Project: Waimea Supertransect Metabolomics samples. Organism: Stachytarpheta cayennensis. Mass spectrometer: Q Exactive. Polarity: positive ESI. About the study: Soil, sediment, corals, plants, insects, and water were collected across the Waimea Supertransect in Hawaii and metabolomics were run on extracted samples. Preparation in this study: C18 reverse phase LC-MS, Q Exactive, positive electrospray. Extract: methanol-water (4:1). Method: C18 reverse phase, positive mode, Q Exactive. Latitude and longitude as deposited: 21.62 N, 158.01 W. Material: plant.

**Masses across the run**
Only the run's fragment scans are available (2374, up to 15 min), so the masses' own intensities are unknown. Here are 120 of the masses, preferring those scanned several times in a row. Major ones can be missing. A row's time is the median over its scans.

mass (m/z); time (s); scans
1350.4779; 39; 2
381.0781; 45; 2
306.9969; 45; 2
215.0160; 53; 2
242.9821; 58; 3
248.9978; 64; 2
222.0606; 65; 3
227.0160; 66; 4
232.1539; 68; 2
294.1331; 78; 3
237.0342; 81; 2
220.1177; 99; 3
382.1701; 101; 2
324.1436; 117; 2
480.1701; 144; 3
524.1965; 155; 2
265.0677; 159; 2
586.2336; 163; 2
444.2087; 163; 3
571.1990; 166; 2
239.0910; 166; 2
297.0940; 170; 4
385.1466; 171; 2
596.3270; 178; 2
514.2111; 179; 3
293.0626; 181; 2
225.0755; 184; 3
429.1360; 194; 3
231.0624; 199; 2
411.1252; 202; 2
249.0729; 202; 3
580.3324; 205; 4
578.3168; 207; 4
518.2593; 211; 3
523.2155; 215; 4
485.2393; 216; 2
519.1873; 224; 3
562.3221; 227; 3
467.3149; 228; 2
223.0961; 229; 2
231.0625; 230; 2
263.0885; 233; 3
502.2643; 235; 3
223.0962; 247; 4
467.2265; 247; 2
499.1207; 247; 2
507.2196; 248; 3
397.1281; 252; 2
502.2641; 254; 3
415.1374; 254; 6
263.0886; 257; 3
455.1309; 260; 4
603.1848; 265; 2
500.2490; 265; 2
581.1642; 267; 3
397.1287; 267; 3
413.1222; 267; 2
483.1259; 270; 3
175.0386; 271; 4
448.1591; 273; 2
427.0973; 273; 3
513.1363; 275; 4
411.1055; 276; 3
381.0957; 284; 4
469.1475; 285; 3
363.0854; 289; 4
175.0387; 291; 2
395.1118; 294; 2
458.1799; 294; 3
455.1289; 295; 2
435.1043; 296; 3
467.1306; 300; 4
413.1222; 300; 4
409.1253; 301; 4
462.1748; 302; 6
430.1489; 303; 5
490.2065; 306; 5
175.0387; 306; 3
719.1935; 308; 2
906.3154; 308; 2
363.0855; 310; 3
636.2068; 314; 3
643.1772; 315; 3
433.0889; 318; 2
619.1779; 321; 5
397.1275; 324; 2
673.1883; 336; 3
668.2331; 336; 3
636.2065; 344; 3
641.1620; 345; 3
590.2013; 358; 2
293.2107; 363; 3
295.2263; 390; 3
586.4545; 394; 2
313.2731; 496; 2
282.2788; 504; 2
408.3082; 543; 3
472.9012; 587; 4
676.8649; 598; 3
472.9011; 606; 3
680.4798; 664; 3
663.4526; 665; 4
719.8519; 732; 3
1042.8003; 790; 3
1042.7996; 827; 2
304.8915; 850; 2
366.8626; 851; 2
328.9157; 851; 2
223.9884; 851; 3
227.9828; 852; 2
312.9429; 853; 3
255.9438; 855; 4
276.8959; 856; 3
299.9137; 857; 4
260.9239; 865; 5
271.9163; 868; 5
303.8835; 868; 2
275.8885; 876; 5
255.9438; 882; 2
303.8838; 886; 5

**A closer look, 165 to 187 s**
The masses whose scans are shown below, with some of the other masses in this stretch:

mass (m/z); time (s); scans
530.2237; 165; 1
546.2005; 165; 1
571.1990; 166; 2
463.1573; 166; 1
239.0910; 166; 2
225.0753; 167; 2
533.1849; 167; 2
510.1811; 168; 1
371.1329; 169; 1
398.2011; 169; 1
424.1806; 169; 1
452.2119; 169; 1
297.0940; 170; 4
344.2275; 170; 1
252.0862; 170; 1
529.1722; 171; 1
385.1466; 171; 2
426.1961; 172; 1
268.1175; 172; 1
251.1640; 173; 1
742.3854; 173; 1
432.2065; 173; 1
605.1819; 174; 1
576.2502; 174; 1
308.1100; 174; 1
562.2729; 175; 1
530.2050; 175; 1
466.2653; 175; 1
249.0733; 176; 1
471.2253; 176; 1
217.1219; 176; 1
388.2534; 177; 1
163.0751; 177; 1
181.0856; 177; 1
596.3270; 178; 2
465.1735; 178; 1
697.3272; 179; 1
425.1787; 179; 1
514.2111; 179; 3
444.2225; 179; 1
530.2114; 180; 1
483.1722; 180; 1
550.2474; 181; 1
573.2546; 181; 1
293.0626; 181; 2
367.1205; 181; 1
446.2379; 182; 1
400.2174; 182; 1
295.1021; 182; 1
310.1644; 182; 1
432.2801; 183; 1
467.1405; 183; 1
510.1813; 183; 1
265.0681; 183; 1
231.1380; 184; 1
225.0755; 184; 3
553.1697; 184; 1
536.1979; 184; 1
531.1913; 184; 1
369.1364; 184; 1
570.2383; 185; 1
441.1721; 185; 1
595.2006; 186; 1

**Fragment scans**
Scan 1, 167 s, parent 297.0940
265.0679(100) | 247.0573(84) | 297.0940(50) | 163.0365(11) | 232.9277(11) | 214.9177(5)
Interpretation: Best ion formula, uncertain: C12H18NaO7+. (p = 0.79).
Peak assignments: 163.0365: C7H8NaO3+; 265.0679: C11H14NaO6+ (loss of CH4O); 297.0940: precursor

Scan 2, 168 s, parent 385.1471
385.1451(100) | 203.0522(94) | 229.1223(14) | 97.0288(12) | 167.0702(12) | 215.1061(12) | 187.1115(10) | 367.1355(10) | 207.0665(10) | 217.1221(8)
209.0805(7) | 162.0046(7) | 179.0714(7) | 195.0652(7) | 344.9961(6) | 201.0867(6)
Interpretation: C16H26NaO9+; most likely C16H26O9 as [M+Na]+. No structure assigned. A better scan would help confirm this. (p = 0.76).
Peak assignments: 97.0288: C5H5O2+; 167.0702: C9H11O3+; 179.0714: C10H11O3+; 187.1115: C13H15O+; 195.0652: C10H11O4+; 203.0522: C6H12NaO6+; 209.0805: C11H13O4+; 215.1061: C14H15O2+; 217.1221: C14H17O2+; 229.1223: C15H17O2+; 385.1451: precursor
Possible structures for C16H26O9 [M+Na]+ (probability): CC1=C(COC2OC(CO)C(O)C(O)C2O)C(C(CO)C(=O)O)CC1 21%; not listed 79%

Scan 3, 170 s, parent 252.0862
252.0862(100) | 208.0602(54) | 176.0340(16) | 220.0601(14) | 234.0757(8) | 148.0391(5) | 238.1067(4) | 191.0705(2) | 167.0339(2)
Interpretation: Best ion formula, uncertain: C12H14NO5+. (p = 0.77).
Peak assignments: 148.0391: C8H6NO2+; 167.0339: C8H7O4+ (loss of C4H7NO); 176.0340: C9H6NO3+ (loss of C3H8O2); 191.0705: C11H11O3+ (loss of CH3NO2); 208.0602: C10H10NO4+ (loss of C2H4O); 220.0601: C11H10NO4+ (loss of CH4O); 234.0757: C12H12NO4+ (loss of H2O); 252.0862: precursor

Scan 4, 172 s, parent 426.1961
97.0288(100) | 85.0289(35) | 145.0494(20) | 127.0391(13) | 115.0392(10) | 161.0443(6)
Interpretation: C17H32NO11+; most likely C17H28O11 as [M+NH4]+. No structure assigned. (p = 0.97).
Peak assignments: 85.0289: C4H5O2+; 97.0288: C5H5O2+; 115.0392: C5H7O3+; 127.0391: C6H7O3+; 145.0494: C6H9O4+; 161.0443: C6H9O5+

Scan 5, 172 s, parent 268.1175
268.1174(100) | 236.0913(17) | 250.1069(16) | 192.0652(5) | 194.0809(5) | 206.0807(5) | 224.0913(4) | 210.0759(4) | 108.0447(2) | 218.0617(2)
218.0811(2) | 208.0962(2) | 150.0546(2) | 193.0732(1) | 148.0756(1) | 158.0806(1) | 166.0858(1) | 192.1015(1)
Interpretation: The ion is C13H18NO5+. (p = 1.00).
Peak assignments: 108.0447: C6H6NO+; 148.0756: C9H10NO+; 150.0546: C8H8NO2+; 158.0806: C7H12NO3+; 166.0858: C9H12NO2+; 192.0652: C10H10NO3+ (loss of C3H8O2); 192.1015: C11H14NO2+ (loss of C2H4O3); 194.0809: C10H12NO3+ (loss of C3H6O2); 206.0807: C11H12NO3+ (loss of C2H6O2); 208.0962: C11H14NO3+ (loss of C2H4O2); 210.0759: C10H12NO4+ (loss of C3H6O); 218.0811: C12H12NO3+; 224.0913: C11H14NO4+ (loss of C2H4O); 236.0913: C12H14NO4+ (loss of CH4O); 250.1069: C13H16NO4+ (loss of H2O); 268.1174: precursor

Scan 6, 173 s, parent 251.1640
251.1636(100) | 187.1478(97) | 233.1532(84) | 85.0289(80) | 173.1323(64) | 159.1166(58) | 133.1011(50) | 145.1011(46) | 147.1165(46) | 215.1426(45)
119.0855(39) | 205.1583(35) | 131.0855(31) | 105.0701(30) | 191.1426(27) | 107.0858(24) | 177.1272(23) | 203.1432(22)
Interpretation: Level 3: C15H22O3 | [M+H]+ | 6,7-bis(hydroxymethyl)-4,9a-dimethyl-2,7,8,9-tetrahydro-1H-benzo[7]annulen-3-one or isomer | CC1=C2C=C(CO)C(CO)CCC2(C)CCC1=O. Belongs to Organic oxygen compounds / Organooxygen compounds.
Peak assignments: 105.0701: C8H9+; 107.0858: C8H11+; 119.0855: C9H11+; 131.0855: C10H11+; 133.1011: C10H13+; 145.1011: C11H13+; 147.1165: C11H15+; 159.1166: C12H15+ (loss of C3H8O3); 173.1323: C13H17+ (loss of C2H6O3); 187.1478: C14H19+ (loss of CH2O2 + H2O); 191.1426: C13H19O+ (loss of C2H4O2); 203.1432: C14H19O+ (loss of CH4O2); 205.1583: C14H21O+ (loss of CH2O2); 215.1426: C15H19O+ (loss of 2 H2O); 233.1532: C15H21O2+ (loss of H2O); 251.1636: precursor

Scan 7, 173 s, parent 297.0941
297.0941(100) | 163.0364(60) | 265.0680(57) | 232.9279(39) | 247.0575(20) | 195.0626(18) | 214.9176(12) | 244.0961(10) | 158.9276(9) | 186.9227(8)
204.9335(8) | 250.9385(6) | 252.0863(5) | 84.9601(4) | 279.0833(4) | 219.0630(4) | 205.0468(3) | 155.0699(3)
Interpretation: C12H18NaO7+; most likely C12H18O7 as [M+Na]+. No structure assigned. (p = 0.96).
Peak assignments: 155.0699: C8H11O3+; 163.0364: C7H8NaO3+; 195.0626: C8H12NaO4+; 205.0468: C9H10NaO4+ (loss of C3H8O3); 219.0630: C10H12NaO4+ (loss of C2H6O3); 265.0680: C11H14NaO6+ (loss of CH4O); 279.0833: C12H16NaO6+ (loss of H2O); 297.0941: precursor

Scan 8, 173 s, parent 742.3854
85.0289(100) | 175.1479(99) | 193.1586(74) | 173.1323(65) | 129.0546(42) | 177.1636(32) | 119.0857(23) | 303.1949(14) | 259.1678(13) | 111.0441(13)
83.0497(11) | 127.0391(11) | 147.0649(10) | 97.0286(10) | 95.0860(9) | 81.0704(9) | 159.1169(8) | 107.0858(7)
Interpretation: C33H60NO17+; most likely C33H56O17 as [M+NH4]+. No structure assigned. (p = 0.94).
Peak assignments: 81.0704: C6H9+; 83.0497: C5H7O+; 85.0289: C4H5O2+; 95.0860: C7H11+; 97.0286: C5H5O2+; 107.0858: C8H11+; 111.0441: C6H7O2+; 119.0857: C9H11+; 127.0391: C6H7O3+; 129.0546: C6H9O3+; 147.0649: C6H11O4+; 159.1169: C12H15+; 173.1323: C13H17+; 175.1479: C13H19+; 177.1636: C13H21+; 193.1586: C13H21O+; 303.1949: C19H27O3+

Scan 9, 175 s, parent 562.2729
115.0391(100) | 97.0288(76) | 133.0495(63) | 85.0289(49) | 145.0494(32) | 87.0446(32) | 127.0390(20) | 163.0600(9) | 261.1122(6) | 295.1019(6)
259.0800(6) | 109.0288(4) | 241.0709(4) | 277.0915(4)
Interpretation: Fragments with one fitting formula: 163.0600 C6H11O5+, 145.0494 C6H9O4+, 133.0495 C5H9O4+, 127.0390 C6H7O3+, 115.0391 C5H7O3+, 97.0288 C5H5O2+, 87.0446 C4H7O2+, 85.0289 C4H5O2+.

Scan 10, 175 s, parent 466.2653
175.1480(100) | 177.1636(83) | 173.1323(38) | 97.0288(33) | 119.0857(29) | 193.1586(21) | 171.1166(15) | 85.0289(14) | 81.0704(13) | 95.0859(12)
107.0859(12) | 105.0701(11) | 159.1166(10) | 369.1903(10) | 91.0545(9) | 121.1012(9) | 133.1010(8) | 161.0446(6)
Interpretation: Best ion formula, uncertain: C21H40NO10+. (p = 0.59).
Peak assignments: 81.0704: C6H9+; 85.0289: C4H5O2+; 91.0545: C7H7+; 95.0859: C7H11+; 97.0288: C5H5O2+; 105.0701: C8H9+; 107.0859: C8H11+; 119.0857: C9H11+; 121.1012: C9H13+; 133.1010: C10H13+; 159.1166: C12H15+; 161.0446: C6H9O5+; 171.1166: C13H15+; 173.1323: C13H17+; 175.1480: C13H19+; 177.1636: C13H21+; 193.1586: C13H21O+; 369.1903: C19H29O7+

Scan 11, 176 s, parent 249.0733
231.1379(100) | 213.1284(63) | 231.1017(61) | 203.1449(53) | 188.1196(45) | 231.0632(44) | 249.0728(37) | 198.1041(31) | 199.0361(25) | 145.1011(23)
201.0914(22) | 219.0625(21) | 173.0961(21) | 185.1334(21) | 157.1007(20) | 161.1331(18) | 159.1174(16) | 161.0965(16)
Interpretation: Best ion formula, uncertain: C11H14NaO5+. A better scan would help confirm this. Some main peaks are unassigned, so the spectrum may be mixed.

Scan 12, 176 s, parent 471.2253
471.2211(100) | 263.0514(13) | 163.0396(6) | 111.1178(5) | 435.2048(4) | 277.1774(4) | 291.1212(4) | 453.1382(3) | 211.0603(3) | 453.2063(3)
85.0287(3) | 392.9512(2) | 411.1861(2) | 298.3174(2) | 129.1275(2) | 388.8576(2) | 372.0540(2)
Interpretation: Precursor loses 2 H2O to 435.2048. Fragments with one fitting formula: 129.1275 C8H17O+, 85.0287 C4H5O2+.

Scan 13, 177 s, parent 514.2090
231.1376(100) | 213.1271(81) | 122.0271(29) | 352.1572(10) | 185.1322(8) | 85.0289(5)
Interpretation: C24H36NO9S+; most likely C24H35NO9S as [M+H]+. No structure assigned. (p = 0.86).
Peak assignments: 85.0289: C4H5O2+; 122.0271: C3H8NO2S+; 185.1322: C14H17+; 213.1271: C15H17O+; 231.1376: C15H19O2+; 352.1572: C18H26NO4S+

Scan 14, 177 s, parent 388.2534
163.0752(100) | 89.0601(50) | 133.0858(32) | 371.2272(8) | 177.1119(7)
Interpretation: [M+NH4]+ of C16H34O9; best candidate, uncertain: Octaethylene glycol, OCCOCCOCCOCCOCCOCCOCCOCCO. (p = 0.65). Class: Organooxygen compounds.
Peak assignments: 89.0601: C4H9O2+; 133.0858: C6H13O3+; 163.0752: C10H11O2+; 177.1119: C8H17O4+; 371.2272: C16H35O9+ (loss of NH3)
Possible structures for C16H34O9 [M+NH4]+ (probability): Octaethylene glycol, OCCOCCOCCOCCOCCOCCOCCOCCO 65%; not listed 35%

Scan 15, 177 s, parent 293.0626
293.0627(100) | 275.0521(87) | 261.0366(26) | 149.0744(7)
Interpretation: The ion is C12H14NaO7+. This ion alone may not settle the call. (p = 0.95).
Peak assignments: 261.0366: C11H10NaO6+ (loss of CH4O); 275.0521: C12H12NaO6+ (loss of H2O); 293.0627: precursor

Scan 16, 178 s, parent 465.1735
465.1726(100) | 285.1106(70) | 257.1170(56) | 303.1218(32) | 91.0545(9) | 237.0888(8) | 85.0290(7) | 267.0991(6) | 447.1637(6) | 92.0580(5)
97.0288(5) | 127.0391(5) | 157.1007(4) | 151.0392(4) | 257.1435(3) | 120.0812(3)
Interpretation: Precursor loses C6H10O5 to 303.1218, C6H12O6 to 285.1106. Fragments with one fitting formula: 127.0391 C6H7O3+, 97.0288 C5H5O2+, 91.0545 C7H7+, 85.0290 C4H5O2+. Formula candidates: C22H24F3N4O4+, score 0.13.

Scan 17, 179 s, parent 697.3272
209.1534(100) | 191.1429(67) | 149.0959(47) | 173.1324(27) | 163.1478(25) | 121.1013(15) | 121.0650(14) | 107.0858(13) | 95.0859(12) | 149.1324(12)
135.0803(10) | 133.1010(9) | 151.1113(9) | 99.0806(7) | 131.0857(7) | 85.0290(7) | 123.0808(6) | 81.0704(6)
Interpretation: Best ion formula, uncertain: C31H53O17+. (p = 0.78).
Peak assignments: 81.0704: C6H9+; 85.0290: C4H5O2+; 95.0859: C7H11+; 99.0806: C6H11O+; 107.0858: C8H11+; 121.0650: C8H9O+; 121.1013: C9H13+; 123.0808: C8H11O+; 131.0857: C10H11+; 133.1010: C10H13+; 135.0803: C9H11O+; 149.0959: C10H13O+; 149.1324: C11H17+; 151.1113: C10H15O+; 163.1478: C12H19+; 173.1324: C13H17+; 191.1429: C13H19O+; 209.1534: C13H21O2+

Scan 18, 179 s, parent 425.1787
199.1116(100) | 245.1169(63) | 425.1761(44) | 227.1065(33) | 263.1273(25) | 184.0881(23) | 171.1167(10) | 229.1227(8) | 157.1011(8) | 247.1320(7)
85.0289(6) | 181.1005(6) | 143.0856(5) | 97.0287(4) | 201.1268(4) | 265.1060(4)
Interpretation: Precursor loses C6H10O5 to 263.1273, C6H12O6 to 245.1169. Fragments with one fitting formula: 171.1167 C13H15+, 157.1011 C12H13+, 85.0289 C4H5O2+. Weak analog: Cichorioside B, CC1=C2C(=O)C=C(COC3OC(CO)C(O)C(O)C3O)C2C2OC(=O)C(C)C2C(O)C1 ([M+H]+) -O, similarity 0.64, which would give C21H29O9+.

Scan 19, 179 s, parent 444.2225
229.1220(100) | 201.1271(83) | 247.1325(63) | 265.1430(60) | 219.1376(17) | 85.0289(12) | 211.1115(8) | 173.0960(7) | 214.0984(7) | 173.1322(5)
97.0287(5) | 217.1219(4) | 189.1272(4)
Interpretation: C21H34NO9+; most likely C21H30O9 as [M+NH4]+. No structure assigned. (p = 0.99).
Peak assignments: 85.0289: C4H5O2+; 97.0287: C5H5O2+; 173.0960: C12H13O+; 173.1322: C13H17+; 189.1272: C13H17O+; 201.1271: C14H17O+; 211.1115: C15H15O+; 217.1219: C14H17O2+; 219.1376: C14H19O2+; 229.1220: C15H17O2+; 247.1325: C15H19O3+; 265.1430: C15H21O4+

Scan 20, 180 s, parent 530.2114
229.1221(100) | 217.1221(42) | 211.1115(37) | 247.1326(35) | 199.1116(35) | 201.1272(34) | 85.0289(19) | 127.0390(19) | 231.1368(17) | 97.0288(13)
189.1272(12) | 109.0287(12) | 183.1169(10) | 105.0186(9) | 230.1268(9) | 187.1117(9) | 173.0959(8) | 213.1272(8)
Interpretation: Fragments with one fitting formula: 173.0959 C12H13O+, 127.0390 C6H7O3+, 109.0287 C6H5O2+, 105.0186 C3H5O4+, 97.0288 C5H5O2+, 85.0289 C4H5O2+.

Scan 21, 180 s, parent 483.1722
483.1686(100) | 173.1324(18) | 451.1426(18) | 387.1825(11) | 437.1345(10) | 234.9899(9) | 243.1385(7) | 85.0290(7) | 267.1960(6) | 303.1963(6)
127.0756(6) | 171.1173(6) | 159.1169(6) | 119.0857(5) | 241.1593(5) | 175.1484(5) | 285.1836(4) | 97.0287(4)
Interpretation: Fragments with one fitting formula: 173.1324 C13H17+, 171.1173 C13H15+, 159.1169 C12H15+, 127.0756 C7H11O2+, 119.0857 C9H11+, 97.0287 C5H5O2+.

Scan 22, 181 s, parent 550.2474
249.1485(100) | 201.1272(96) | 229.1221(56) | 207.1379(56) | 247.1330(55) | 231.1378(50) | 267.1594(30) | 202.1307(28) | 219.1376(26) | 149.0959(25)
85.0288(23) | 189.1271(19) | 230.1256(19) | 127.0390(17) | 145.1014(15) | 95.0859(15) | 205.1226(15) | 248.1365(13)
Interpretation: C24H40NO13+; most likely C24H36O13 as [M+NH4]+. No structure assigned. (p = 0.97).
Peak assignments: 85.0288: C4H5O2+; 95.0859: C7H11+; 127.0390: C6H7O3+; 145.1014: C11H13+; 149.0959: C10H13O+; 189.1271: C13H17O+; 201.1272: C14H17O+; 205.1226: C13H17O2+; 207.1379: C13H19O2+; 219.1376: C14H19O2+; 229.1221: C15H17O2+; 231.1378: C15H19O2+; 247.1330: C15H19O3+; 249.1485: C15H21O3+; 267.1594: C15H23O4+

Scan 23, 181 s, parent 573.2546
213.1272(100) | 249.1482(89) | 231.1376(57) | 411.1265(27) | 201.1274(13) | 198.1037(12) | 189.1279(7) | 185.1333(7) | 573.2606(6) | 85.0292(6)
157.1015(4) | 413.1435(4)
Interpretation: C27H41O13+; most likely C27H40O13 as [M+H]+. No structure assigned. (p = 0.86).
Peak assignments: 85.0292: C4H5O2+; 157.1015: C12H13+; 185.1333: C14H17+; 189.1279: C13H17O+; 198.1037: C14H14O+•; 201.1274: C14H17O+; 213.1272: C15H17O+; 231.1376: C15H19O2+; 249.1482: C15H21O3+; 413.1435: C19H25O10+; 573.2606: precursor

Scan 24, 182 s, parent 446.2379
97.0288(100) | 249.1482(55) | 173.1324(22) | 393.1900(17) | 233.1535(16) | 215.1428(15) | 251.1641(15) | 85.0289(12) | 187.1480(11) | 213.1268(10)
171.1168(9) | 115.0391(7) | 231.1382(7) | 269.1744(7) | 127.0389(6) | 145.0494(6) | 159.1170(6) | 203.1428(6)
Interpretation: Best ion formula, uncertain: C21H36NO9+. (p = 0.50).
Peak assignments: 85.0289: C4H5O2+; 97.0288: C5H5O2+; 115.0391: C5H7O3+; 127.0389: C6H7O3+; 145.0494: C6H9O4+; 159.1170: C12H15+; 171.1168: C13H15+; 173.1324: C13H17+; 187.1480: C14H19+; 203.1428: C14H19O+; 213.1268: C15H17O+; 215.1428: C15H19O+; 231.1382: C15H19O2+; 233.1535: C15H21O2+; 249.1482: C15H21O3+; 251.1641: C15H23O3+; 269.1744: C15H25O4+; 393.1900: C21H29O7+ (loss of 2 H2O + NH3)

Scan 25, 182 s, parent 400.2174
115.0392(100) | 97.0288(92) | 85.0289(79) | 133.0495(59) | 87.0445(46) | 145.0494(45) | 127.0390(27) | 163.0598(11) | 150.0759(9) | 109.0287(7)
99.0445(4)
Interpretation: C16H34NO10+; most likely C16H30O10 as [M+NH4]+. No structure assigned. (p = 0.99). Class: Fatty Acyls.
Peak assignments: 85.0289: C4H5O2+; 87.0445: C4H7O2+; 97.0288: C5H5O2+; 99.0445: C5H7O2+; 109.0287: C6H5O2+; 115.0392: C5H7O3+; 127.0390: C6H7O3+; 133.0495: C5H9O4+; 145.0494: C6H9O4+; 150.0759: C5H12NO4+; 163.0598: C6H11O5+
Possible structures for C16H30O10 [M+NH4]+ (probability): CC(C)CCOC1OC(COC2OCC(O)C(O)C2O)C(O)C(O)C1O 13%; CCCCCOC1OC(COC2OCC(O)C(O)C2O)C(O)C(O)C1O (in silico) 7%; not listed 80%

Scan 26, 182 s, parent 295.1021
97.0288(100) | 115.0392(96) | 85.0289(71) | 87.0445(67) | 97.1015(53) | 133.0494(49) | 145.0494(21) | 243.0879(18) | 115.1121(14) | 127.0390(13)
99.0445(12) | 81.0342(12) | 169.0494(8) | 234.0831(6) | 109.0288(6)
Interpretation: The ion is C11H19O9+. (p = 1.00).
Peak assignments: 81.0342: C5H5O+; 85.0289: C4H5O2+; 87.0445: C4H7O2+; 97.0288: C5H5O2+; 97.1015: C7H13+; 99.0445: C5H7O2+; 109.0288: C6H5O2+; 115.0392: C5H7O3+; 115.1121: C7H15O+; 127.0390: C6H7O3+; 133.0494: C5H9O4+; 145.0494: C6H9O4+; 169.0494: C8H9O4+

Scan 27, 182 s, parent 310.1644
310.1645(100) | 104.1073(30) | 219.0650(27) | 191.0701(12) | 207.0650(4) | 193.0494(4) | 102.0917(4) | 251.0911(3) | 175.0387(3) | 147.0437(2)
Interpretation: [M]+ of C16H24NO5; a weak lead is Sinapine, COc1cc(C=CC(=O)OCC[N+](C)(C)C)cc(OC)c1O or something close to it. (p = 0.57).
Peak assignments: 102.0917: C5H12NO+; 104.1073: C5H14NO+; 147.0437: C9H7O2+; 191.0701: C11H11O3+; 193.0494: C10H9O4+; 207.0650: C11H11O4+; 251.0911: C13H15O5+ (loss of C3H9N); 310.1645: precursor
Possible structures for C16H24NO5 [M]+ (probability): Sinapine, COc1cc(C=CC(=O)OCC[N+](C)(C)C)cc(OC)c1O 38%; not listed 62%

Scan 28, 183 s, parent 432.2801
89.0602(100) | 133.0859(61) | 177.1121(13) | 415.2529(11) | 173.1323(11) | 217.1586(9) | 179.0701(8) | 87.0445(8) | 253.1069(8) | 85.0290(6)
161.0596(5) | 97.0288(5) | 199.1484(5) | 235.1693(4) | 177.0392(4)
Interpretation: Likely Nonaethylene glycol, OCCOCCOCCOCCOCCOCCOCCOCCOCCO (C18H38O10, [M+NH4]+). (p = 0.83). Class: Organooxygen compounds.
Peak assignments: 85.0290: C4H5O2+; 87.0445: C4H7O2+; 89.0602: C4H9O2+ (*CCOCCO); 97.0288: C5H5O2+; 133.0859: C6H13O3+ (*CCOCCOCCO); 161.0596: C10H9O2+; 173.1323: C13H17+; 177.0392: C6H9O6+; 177.1121: C8H17O4+ (*CCOCCOCCOCCO); 179.0701: C10H11O3+; 199.1484: C15H19+; 217.1586: C15H21O+; 235.1693: C15H23O2+; 415.2529: C18H39O10+ (loss of NH3)
Possible structures for C18H38O10 [M+NH4]+ (probability): Nonaethylene glycol, OCCOCCOCCOCCOCCOCCOCCOCCOCCO 83%; not listed 17%

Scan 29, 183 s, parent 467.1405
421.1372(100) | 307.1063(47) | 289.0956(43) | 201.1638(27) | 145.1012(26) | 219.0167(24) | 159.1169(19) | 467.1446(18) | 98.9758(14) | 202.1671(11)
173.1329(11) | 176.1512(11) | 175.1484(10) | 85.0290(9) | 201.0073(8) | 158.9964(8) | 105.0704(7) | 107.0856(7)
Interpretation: Precursor loses CH2O2 to 421.1372. Fragments with one fitting formula: 173.1329 C13H17+, 159.1169 C12H15+, 145.1012 C11H13+, 107.0856 C8H11+, 105.0704 C8H9+.

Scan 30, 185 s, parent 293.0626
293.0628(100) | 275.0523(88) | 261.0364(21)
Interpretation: C12H14NaO7+; most likely C12H14O7 as [M+Na]+. No structure assigned. (p = 0.89).
Peak assignments: 261.0364: C11H10NaO6+ (loss of CH4O); 275.0523: C12H12NaO6+ (loss of H2O); 293.0628: precursor

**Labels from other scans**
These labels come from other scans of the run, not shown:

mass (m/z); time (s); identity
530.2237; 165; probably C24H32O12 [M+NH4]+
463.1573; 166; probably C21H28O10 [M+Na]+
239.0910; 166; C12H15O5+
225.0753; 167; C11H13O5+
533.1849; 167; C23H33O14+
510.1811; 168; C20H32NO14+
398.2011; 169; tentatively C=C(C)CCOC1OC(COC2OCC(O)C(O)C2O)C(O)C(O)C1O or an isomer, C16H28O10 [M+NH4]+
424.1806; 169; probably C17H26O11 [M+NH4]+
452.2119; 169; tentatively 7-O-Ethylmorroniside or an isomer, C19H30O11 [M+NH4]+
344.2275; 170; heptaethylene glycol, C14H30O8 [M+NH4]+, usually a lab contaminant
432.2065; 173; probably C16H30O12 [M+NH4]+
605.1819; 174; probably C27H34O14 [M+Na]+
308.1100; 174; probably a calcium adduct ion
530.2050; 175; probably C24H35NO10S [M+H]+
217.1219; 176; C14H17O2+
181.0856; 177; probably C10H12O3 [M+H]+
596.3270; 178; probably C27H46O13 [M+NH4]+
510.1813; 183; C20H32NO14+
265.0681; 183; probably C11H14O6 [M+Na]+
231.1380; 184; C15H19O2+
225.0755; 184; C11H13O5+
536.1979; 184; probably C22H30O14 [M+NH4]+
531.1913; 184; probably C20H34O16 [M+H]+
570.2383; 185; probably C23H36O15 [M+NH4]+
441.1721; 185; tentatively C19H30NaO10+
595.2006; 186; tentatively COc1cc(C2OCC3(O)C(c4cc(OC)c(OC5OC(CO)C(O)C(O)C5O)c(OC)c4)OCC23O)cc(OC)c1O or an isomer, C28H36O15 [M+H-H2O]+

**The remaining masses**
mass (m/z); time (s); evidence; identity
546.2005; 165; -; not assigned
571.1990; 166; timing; probably [2M+Na]+ of the molecule that gives 297.0940 (C12H18O7)
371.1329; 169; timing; probably [M+H-2H2O]+ of the molecule that gives 424.1806 (C17H26O11)
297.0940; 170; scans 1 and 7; probably C12H18O7 [M+Na]+
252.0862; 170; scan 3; tentatively C12H14NO5+
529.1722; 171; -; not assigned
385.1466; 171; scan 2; probably C16H26O9 [M+Na]+
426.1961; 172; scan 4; probably C17H28O11 [M+NH4]+
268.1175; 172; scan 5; C13H18NO5+
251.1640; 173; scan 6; tentatively 6,7-bis(hydroxymethyl)-4,9a-dimethyl-2,7,8,9-tetrahydro-1H-benzo[7]annulen-3-one or an isomer, C15H22O3 [M+H]+
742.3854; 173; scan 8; probably C33H56O17 [M+NH4]+
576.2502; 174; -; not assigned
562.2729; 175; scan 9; not assigned
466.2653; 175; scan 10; tentatively C21H40NO10+
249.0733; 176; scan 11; tentatively C11H14NaO5+ (the spectrum may be mixed)
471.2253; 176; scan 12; not assigned
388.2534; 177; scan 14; tentatively Octaethylene glycol, C16H34O9 [M+NH4]+, usually a lab contaminant
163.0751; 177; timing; probably [M+H-H2O]+ of the molecule that gives 181.0856 (C10H12O3)
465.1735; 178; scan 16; not assigned
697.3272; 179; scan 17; tentatively C31H53O17+
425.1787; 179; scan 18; not assigned
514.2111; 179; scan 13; probably C24H35NO9S [M+H]+
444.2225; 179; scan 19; probably C21H30O9 [M+NH4]+
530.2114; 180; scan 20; not assigned
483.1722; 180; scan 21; not assigned
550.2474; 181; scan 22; probably C24H36O13 [M+NH4]+
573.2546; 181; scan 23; probably C27H40O13 [M+H]+
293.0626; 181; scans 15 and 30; probably C12H14O7 [M+Na]+
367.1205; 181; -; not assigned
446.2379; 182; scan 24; tentatively C21H36NO9+
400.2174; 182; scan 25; probably C16H30O10 [M+NH4]+
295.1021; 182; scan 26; C11H19O9+
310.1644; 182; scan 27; tentatively Sinapine or an isomer, C16H24NO5 [M]+
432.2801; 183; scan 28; likely Nonaethylene glycol, C18H38O10 [M+NH4]+, usually a lab contaminant
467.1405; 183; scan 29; not assigned
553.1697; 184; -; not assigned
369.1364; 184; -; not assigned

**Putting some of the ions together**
- At 169 s, 2 masses probably come from one molecule, C17H26O11: 424.1806 [M+NH4]+ and 371.1329 [M+H-2H2O]+.
- At 170 s, 2 masses probably come from one molecule, C12H18O7: 297.0940 [M+Na]+ and 571.1990 [2M+Na]+.
- At 177 s, 2 masses probably come from one molecule, C10H12O3: 181.0856 [M+H]+ and 163.0751 [M+H-H2O]+.